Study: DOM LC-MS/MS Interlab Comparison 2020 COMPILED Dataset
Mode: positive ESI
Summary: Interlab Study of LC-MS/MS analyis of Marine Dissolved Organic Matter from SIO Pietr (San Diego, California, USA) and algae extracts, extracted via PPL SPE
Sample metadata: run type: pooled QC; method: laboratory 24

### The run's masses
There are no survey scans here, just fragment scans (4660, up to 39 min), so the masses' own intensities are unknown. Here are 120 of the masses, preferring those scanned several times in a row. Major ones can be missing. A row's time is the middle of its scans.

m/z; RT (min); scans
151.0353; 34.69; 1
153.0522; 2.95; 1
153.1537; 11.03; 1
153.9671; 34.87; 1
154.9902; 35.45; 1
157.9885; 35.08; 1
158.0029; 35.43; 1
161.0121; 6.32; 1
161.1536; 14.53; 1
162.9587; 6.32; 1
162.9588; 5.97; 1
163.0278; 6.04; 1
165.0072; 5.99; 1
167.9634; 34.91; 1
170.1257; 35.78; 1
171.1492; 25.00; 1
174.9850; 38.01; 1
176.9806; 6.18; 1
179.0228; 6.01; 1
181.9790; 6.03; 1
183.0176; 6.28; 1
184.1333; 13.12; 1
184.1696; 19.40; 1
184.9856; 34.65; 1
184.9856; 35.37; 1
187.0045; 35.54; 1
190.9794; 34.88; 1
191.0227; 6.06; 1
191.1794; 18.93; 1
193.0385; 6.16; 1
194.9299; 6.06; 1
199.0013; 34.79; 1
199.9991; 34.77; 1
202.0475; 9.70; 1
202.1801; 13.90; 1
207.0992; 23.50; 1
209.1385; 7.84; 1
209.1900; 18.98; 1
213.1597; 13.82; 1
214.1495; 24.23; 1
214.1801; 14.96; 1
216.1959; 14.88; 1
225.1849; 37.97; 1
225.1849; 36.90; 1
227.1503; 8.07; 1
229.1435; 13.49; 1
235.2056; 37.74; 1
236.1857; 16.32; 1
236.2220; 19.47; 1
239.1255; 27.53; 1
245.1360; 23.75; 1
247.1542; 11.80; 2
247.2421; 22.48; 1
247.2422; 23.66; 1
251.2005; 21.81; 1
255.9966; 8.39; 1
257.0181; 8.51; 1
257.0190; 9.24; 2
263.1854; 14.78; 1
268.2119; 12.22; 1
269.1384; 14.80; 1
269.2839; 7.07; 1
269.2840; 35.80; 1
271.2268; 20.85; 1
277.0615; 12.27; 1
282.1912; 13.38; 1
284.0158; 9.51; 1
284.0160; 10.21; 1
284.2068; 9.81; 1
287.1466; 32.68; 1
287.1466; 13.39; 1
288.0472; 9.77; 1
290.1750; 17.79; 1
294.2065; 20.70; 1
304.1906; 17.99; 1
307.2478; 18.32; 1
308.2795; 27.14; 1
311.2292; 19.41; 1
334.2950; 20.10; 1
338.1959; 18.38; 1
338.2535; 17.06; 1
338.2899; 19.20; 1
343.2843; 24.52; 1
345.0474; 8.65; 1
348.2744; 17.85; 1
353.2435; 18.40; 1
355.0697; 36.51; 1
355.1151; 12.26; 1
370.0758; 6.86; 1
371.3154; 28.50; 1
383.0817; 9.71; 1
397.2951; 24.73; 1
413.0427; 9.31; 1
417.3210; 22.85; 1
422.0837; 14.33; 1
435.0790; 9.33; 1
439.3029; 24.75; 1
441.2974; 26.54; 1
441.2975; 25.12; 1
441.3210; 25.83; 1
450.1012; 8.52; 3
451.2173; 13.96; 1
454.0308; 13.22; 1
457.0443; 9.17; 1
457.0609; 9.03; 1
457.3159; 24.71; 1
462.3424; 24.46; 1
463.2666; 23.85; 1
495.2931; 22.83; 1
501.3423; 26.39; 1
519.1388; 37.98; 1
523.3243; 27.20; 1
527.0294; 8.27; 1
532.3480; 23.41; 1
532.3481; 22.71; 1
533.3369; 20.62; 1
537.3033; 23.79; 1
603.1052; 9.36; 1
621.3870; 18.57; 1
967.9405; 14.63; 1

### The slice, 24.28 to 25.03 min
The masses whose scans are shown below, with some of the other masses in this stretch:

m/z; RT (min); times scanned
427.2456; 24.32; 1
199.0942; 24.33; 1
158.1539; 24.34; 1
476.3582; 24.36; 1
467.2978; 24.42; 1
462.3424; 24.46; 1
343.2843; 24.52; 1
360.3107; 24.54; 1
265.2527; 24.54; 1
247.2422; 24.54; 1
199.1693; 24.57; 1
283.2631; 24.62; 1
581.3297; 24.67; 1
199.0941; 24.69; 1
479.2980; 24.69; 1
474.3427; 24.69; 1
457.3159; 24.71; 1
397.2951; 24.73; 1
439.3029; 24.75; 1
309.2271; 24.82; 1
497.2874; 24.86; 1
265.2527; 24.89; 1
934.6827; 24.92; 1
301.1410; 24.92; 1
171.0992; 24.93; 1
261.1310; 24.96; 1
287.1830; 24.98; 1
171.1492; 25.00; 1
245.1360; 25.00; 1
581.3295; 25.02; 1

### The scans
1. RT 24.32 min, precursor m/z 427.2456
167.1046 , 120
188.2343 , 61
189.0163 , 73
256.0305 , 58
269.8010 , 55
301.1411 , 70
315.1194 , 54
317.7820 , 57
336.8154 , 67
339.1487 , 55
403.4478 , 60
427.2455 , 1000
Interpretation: Best ion formula, uncertain: C24H36NaO5+.

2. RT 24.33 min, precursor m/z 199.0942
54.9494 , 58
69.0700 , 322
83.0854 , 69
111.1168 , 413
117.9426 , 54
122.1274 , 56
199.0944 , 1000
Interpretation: Best ion formula, uncertain: C8H16NaO4+. (p = 0.68).
Peaks: 199.0944 C8H16NaO4+ (precursor); 83.0854 C6H11+; 69.0700 C5H9+

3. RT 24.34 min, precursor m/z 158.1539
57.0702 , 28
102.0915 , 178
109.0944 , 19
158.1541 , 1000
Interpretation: Ion C9H20NO+, likely [M+H]+ of C9H19NO; structure open. (p = 0.92).
Structure candidates for C9H19NO [M+H]+, most likely first: N-tert-butyl-2,2-dimethylpropanamide, CC(C)(C)NC(=O)C(C)(C)C 9%; N,N-dibutylformamide, CCCCN(C=O)CCCC 4%; 3-(tert-butylamino)pentan-2-one, CCC(NC(C)(C)C)C(C)=O 3%; something else 84%
Peaks: 158.1541 C9H20NO+ (precursor); 102.0915 C5H12NO+ loss of C4H8; 57.0702 C4H9+

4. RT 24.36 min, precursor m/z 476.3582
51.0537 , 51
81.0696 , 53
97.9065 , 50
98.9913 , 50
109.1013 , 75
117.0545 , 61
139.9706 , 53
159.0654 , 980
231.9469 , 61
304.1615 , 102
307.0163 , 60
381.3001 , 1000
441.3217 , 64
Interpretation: Best ion formula, uncertain: C25H50NO7+.
Peaks: 441.3217 C25H45O6+ loss of H2O + NH3; 381.3001 C23H41O4+; 159.0654 C7H11O4+; 117.0545 C5H9O3+; 109.1013 C8H13+; 81.0696 C6H9+

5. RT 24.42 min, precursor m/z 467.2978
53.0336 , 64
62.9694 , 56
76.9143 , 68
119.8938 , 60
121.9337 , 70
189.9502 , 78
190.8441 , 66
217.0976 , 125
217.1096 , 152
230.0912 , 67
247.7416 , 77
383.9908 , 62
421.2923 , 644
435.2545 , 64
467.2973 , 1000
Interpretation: Best ion formula, uncertain: C24H44NaO7+. A better scan would help confirm this. (p = 0.80).
Peaks: 467.2973 C24H44NaO7+ (precursor); 421.2923 C23H42NaO5+ loss of CH2O2

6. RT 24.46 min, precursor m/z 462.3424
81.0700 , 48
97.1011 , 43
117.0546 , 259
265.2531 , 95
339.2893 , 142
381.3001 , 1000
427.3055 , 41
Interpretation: Ion C24H48NO7+, likely [M+NH4]+ of C24H44O7; structure open. (p = 0.84).
Peaks: 427.3055 C24H43O6+ loss of H2O + NH3; 381.3001 C23H41O4+; 339.2893 C21H39O3+; 265.2531 C18H33O+; 117.0546 C5H9O3+; 97.1011 C7H13+; 81.0700 C6H9+

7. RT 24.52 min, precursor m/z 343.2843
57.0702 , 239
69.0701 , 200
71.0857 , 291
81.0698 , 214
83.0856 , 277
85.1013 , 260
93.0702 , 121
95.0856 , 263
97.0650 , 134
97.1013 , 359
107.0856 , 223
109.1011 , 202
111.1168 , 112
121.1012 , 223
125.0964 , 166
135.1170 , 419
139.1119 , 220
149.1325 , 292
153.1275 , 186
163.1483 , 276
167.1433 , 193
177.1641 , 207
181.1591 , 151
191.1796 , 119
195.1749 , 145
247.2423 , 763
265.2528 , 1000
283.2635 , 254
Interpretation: [M+H]+ of C20H38O4; a weak lead is 9-acetyloxyoctadecanoic acid, CCCCCCCCCC(CCCCCCCC(=O)O)OC(C)=O or something close to it. (p = 0.52). Likely class: Fatty Acyls.
Structure candidates for C20H38O4 [M+H]+, most likely first: 9-acetyloxyoctadecanoic acid, CCCCCCCCCC(CCCCCCCC(=O)O)OC(C)=O 9%; 12-acetyloxyoctadecanoic acid, CCCCCCC(CCCCCCCCCCC(=O)O)OC(C)=O 7%; 8-acetyloxyoctadecanoic acid, CCCCCCCCCCC(CCCCCCC(=O)O)OC(C)=O 5%; 10-acetyloxyoctadecanoic acid, CCCCCCCCC(CCCCCCCCC(=O)O)OC(C)=O 3%; something else 76%
Peaks: 283.2635 C18H35O2+ loss of C2H4O2; 265.2528 C18H33O+ loss of C2H6O3; 247.2423 C18H31+; 195.1749 C13H23O+; 181.1591 C12H21O+; 177.1641 C13H21+; 167.1433 C11H19O+; 163.1483 C12H19+; 153.1275 C10H17O+; 149.1325 C11H17+; 139.1119 C9H15O+; 135.1170 C10H15+; 125.0964 C8H13O+; 121.1012 C9H13+; 111.1168 C8H15+; 109.1011 C8H13+; 107.0856 C8H11+; 97.1013 C7H13+; 97.0650 C6H9O+; 95.0856 C7H11+; 93.0702 C7H9+; 85.1013 C6H13+; 83.0856 C6H11+; 81.0698 C6H9+; 71.0857 C5H11+; 69.0701 C5H9+; 57.0702 C4H9+

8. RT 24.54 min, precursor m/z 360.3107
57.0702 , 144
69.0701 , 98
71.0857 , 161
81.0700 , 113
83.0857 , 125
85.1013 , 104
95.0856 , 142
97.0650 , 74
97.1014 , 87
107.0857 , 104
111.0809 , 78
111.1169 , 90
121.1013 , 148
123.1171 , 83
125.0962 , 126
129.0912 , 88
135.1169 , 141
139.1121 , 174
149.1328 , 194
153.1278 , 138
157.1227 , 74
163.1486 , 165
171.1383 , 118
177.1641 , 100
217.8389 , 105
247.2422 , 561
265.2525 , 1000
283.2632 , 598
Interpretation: Elutes with scan 7, and the two masses fit one molecule, C20H38O4, as [M+H]+ there and [M+NH4]+ here. From this scan alone: [M+NH4]+ of C20H38O4; a weak lead is 12-acetyloxyoctadecanoic acid, CCCCCCC(CCCCCCCCCCC(=O)O)OC(C)=O or something close to it. (p = 0.51). Likely class: Fatty Acyls.
Peaks: 283.2632 C18H35O2+ loss of C2H7NO2; 265.2525 C18H33O+; 247.2422 C18H31+; 177.1641 C13H21+; 171.1383 C10H19O2+; 163.1486 C12H19+; 157.1227 C9H17O2+; 153.1278 C10H17O+; 149.1328 C11H17+; 139.1121 C9H15O+; 135.1169 C10H15+; 129.0912 C7H13O2+; 125.0962 C8H13O+; 123.1171 C9H15+; 121.1013 C9H13+; 111.1169 C8H15+; 111.0809 C7H11O+; 107.0857 C8H11+; 97.1014 C7H13+; 97.0650 C6H9O+; 95.0856 C7H11+; 85.1013 C6H13+; 83.0857 C6H11+; 81.0700 C6H9+; 71.0857 C5H11+; 69.0701 C5H9+; 57.0702 C4H9+

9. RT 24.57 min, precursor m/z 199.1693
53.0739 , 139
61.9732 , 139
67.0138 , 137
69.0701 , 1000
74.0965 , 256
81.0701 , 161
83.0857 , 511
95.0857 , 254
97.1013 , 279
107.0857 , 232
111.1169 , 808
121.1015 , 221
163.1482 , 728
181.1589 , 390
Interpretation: Ion C12H23O2+, likely [M+H]+ of C12H22O2; structure open. (p = 0.85).
Peaks: 181.1589 C12H21O+ loss of H2O; 163.1482 C12H19+ loss of 2 H2O; 121.1015 C9H13+; 111.1169 C8H15+ loss of C4H8O2; 107.0857 C8H11+; 97.1013 C7H13+; 95.0857 C7H11+; 83.0857 C6H11+; 81.0701 C6H9+; 69.0701 C5H9+

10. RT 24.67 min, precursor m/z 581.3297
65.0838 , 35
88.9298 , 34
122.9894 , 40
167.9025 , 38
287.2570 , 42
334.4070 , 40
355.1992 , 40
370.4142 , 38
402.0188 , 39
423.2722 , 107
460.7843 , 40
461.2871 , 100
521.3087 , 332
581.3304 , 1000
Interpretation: Ion C29H50NaO10+, likely [M+Na]+ of C29H50O10; structure open. A better scan would help confirm this. (p = 0.93).
Peaks: 581.3304 C29H50NaO10+ (precursor); 521.3087 C27H46NaO8+ loss of C2H4O2; 461.2871 C25H42NaO6+; 423.2722 C22H40NaO6+

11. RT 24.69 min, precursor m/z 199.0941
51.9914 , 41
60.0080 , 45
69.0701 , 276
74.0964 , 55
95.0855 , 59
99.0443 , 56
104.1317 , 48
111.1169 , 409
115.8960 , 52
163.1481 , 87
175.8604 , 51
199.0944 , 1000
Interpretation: Best ion formula, uncertain: C8H16NaO4+. (p = 0.68).
Peaks: 199.0944 C8H16NaO4+ (precursor); 99.0443 C5H7O2+; 95.0855 C7H11+; 69.0701 C5H9+

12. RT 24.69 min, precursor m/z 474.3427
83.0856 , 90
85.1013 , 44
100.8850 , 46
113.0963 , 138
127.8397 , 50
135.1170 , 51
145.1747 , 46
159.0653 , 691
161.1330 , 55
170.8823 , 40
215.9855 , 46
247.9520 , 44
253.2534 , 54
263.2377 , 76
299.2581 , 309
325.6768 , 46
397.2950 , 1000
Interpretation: Best ion formula, uncertain: C25H48NO7+.
Peaks: 397.2950 C23H41O5+ loss of C2H7NO2; 299.2581 C18H35O3+; 263.2377 C18H31O+; 253.2534 C17H33O+; 161.1330 C12H17+; 159.0653 C7H11O4+; 135.1170 C10H15+; 113.0963 C7H13O+; 85.1013 C6H13+; 83.0856 C6H11+

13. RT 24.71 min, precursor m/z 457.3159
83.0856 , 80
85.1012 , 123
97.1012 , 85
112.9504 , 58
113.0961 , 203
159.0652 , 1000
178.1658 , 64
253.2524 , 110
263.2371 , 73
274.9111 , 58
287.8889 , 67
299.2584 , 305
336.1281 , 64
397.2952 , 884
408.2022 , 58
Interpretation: Best ion formula, uncertain: C25H45O7+.
Peaks: 397.2952 C23H41O5+ loss of C2H4O2; 299.2584 C18H35O3+; 263.2371 C18H31O+; 253.2524 C17H33O+; 159.0652 C7H11O4+; 113.0961 C7H13O+; 97.1012 C7H13+; 85.1012 C6H13+; 83.0856 C6H11+

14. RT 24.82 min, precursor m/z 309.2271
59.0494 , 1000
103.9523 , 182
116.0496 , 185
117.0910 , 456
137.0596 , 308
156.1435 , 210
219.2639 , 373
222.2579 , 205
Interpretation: Likely PPG (5), CC(O)COC(C)COC(C)COC(C)COC(C)CO (C15H32O6, [M+H]+). (p = 0.82). Likely class: Organooxygen compounds.
Structure candidates for C15H32O6 [M+H]+, most likely first: PPG (5), CC(O)COC(C)COC(C)COC(C)COC(C)CO 82%; something else 18%
Peaks: 137.0596 C8H9O2+; 117.0910 C6H13O2+; 59.0494 C3H7O+

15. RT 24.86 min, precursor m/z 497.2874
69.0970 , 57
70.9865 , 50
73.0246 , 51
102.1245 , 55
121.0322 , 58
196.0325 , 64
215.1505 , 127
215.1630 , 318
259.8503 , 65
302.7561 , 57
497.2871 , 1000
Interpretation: Best ion formula, uncertain: C25H46KO7+. Another ion of the same compound would help confirm this.

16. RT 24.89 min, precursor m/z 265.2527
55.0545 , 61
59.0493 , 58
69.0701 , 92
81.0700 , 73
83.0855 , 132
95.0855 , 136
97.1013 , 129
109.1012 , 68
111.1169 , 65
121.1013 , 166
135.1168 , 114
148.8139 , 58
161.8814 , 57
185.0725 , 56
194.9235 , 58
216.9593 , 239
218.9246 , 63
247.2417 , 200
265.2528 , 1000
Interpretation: The ion is C18H33O+. (p = 0.99).
Peaks: 265.2528 C18H33O+ (precursor); 247.2417 C18H31+ loss of H2O; 135.1168 C10H15+; 121.1013 C9H13+; 111.1169 C8H15+; 109.1012 C8H13+; 97.1013 C7H13+; 95.0855 C7H11+; 83.0855 C6H11+; 81.0700 C6H9+; 69.0701 C5H9+; 59.0493 C3H7O+; 55.0545 C4H7+

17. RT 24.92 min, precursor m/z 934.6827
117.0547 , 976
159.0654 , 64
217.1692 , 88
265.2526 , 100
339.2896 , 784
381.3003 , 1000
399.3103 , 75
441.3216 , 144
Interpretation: Best ion formula, uncertain: C50H96NO14+. Another ion of the same compound would help confirm this. (p = 0.66).
Peaks: 441.3216 C25H45O6+; 399.3103 C23H43O5+; 381.3003 C23H41O4+; 339.2896 C21H39O3+; 265.2526 C18H33O+; 159.0654 C7H11O4+; 117.0547 C5H9O3+

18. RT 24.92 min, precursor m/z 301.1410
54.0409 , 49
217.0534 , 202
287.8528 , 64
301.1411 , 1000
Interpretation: The ion is C16H22NaO4+. Another ion of the same compound would help confirm this.

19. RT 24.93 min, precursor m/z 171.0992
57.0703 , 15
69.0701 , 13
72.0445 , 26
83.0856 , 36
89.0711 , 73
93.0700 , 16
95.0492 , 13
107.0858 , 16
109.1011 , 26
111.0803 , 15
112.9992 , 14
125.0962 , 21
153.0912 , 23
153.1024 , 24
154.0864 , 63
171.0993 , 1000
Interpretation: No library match. No confident formula. By mass alone: 95.0492 C6H7O+, 57.0703 C4H9+.

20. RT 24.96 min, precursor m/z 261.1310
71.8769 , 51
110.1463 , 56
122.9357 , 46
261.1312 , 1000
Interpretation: Best ion formula, uncertain: C10H22NaO6+. Another ion of the same compound would help confirm this.

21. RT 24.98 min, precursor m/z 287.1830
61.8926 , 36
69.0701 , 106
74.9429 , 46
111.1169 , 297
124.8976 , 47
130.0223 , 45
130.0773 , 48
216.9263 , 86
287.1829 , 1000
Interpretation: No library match. No confident formula. By mass alone: 111.1169 C8H15+, 69.0701 C5H9+.

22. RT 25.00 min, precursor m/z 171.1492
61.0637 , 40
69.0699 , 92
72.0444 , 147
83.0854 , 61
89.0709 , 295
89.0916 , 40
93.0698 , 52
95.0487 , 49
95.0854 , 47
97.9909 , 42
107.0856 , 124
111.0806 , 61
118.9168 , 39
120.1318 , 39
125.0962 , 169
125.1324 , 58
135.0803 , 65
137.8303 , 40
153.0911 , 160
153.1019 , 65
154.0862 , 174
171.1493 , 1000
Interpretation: Ion C9H19N2O+, likely [M+H]+ of C9H18N2O; structure open. (p = 0.82).
Peaks: 171.1493 C9H19N2O+ (precursor); 125.0962 C8H13O+ loss of CH6N2; 111.0806 C7H11O+ loss of C2H8N2; 107.0856 C8H11+; 95.0854 C7H11+ loss of C2H8N2O; 93.0698 C7H9+; 89.0709 C3H9N2O+ loss of C6H10; 83.0854 C6H11+ loss of C3H8N2O; 72.0444 C3H6NO+ loss of C6H13N; 69.0699 C5H9+

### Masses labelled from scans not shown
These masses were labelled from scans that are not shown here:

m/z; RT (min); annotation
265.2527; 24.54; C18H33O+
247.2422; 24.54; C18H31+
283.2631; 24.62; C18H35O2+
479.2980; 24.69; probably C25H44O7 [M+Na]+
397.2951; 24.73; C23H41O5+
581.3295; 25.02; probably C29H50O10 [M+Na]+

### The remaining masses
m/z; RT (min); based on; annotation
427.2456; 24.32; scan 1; tentatively C24H36NaO5+
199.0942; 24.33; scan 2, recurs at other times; tentatively C8H16NaO4+ (perhaps background, or a peak's tail)
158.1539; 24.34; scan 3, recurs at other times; probably C9H19NO [M+H]+ (perhaps background, or a peak's tail)
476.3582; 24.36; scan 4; tentatively C25H50NO7+
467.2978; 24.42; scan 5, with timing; probably [M+Na]+ of the molecule that gives 462.3424 (C24H44O7)
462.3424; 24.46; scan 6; probably C24H44O7 [M+NH4]+
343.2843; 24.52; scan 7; tentatively 9-acetyloxyoctadecanoic acid or an isomer, C20H38O4 [M+H]+
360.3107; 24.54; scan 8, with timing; tentatively 12-acetyloxyoctadecanoic acid or an isomer, C20H38O4 [M+NH4]+, though it may just be [M+NH4]+ of the molecule that gives 343.2843 (tentatively 9-acetyloxyoctadecanoic acid or an isomer)
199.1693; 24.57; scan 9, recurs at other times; probably C12H22O2 [M+H]+ (perhaps background, or a peak's tail)
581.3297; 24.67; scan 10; probably C29H50O10 [M+Na]+
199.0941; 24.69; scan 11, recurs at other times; tentatively C8H16NaO4+ (perhaps background, or a peak's tail)
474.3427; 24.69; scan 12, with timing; probably [M+NH4]+ of the molecule that gives 479.2980 (C25H44O7)
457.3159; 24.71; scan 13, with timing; probably [M+H]+ of the molecule that gives 479.2980 (C25H44O7)
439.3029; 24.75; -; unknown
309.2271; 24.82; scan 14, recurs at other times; likely PPG (5), C15H32O6 [M+H]+, usually a lab contaminant (perhaps background, or a peak's tail)
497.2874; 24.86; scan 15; tentatively C25H46KO7+
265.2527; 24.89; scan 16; C18H33O+
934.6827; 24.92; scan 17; tentatively C50H96NO14+
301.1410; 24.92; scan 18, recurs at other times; probably C16H22NaO4+ (perhaps background, or a peak's tail)
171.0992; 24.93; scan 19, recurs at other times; unknown (perhaps background, or a peak's tail)
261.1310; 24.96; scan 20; tentatively C10H22NaO6+
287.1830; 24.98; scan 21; unknown
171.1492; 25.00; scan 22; probably C9H18N2O [M+H]+
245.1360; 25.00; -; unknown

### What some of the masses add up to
- At 24.46 min, 2 masses probably come from one molecule, C24H44O7: 462.3424 [M+NH4]+ and 467.2978 [M+Na]+.
- At 24.69 min, 3 masses probably come from one molecule, C25H44O7: 479.2980 [M+Na]+, 457.3159 [M+H]+ and 474.3427 [M+NH4]+.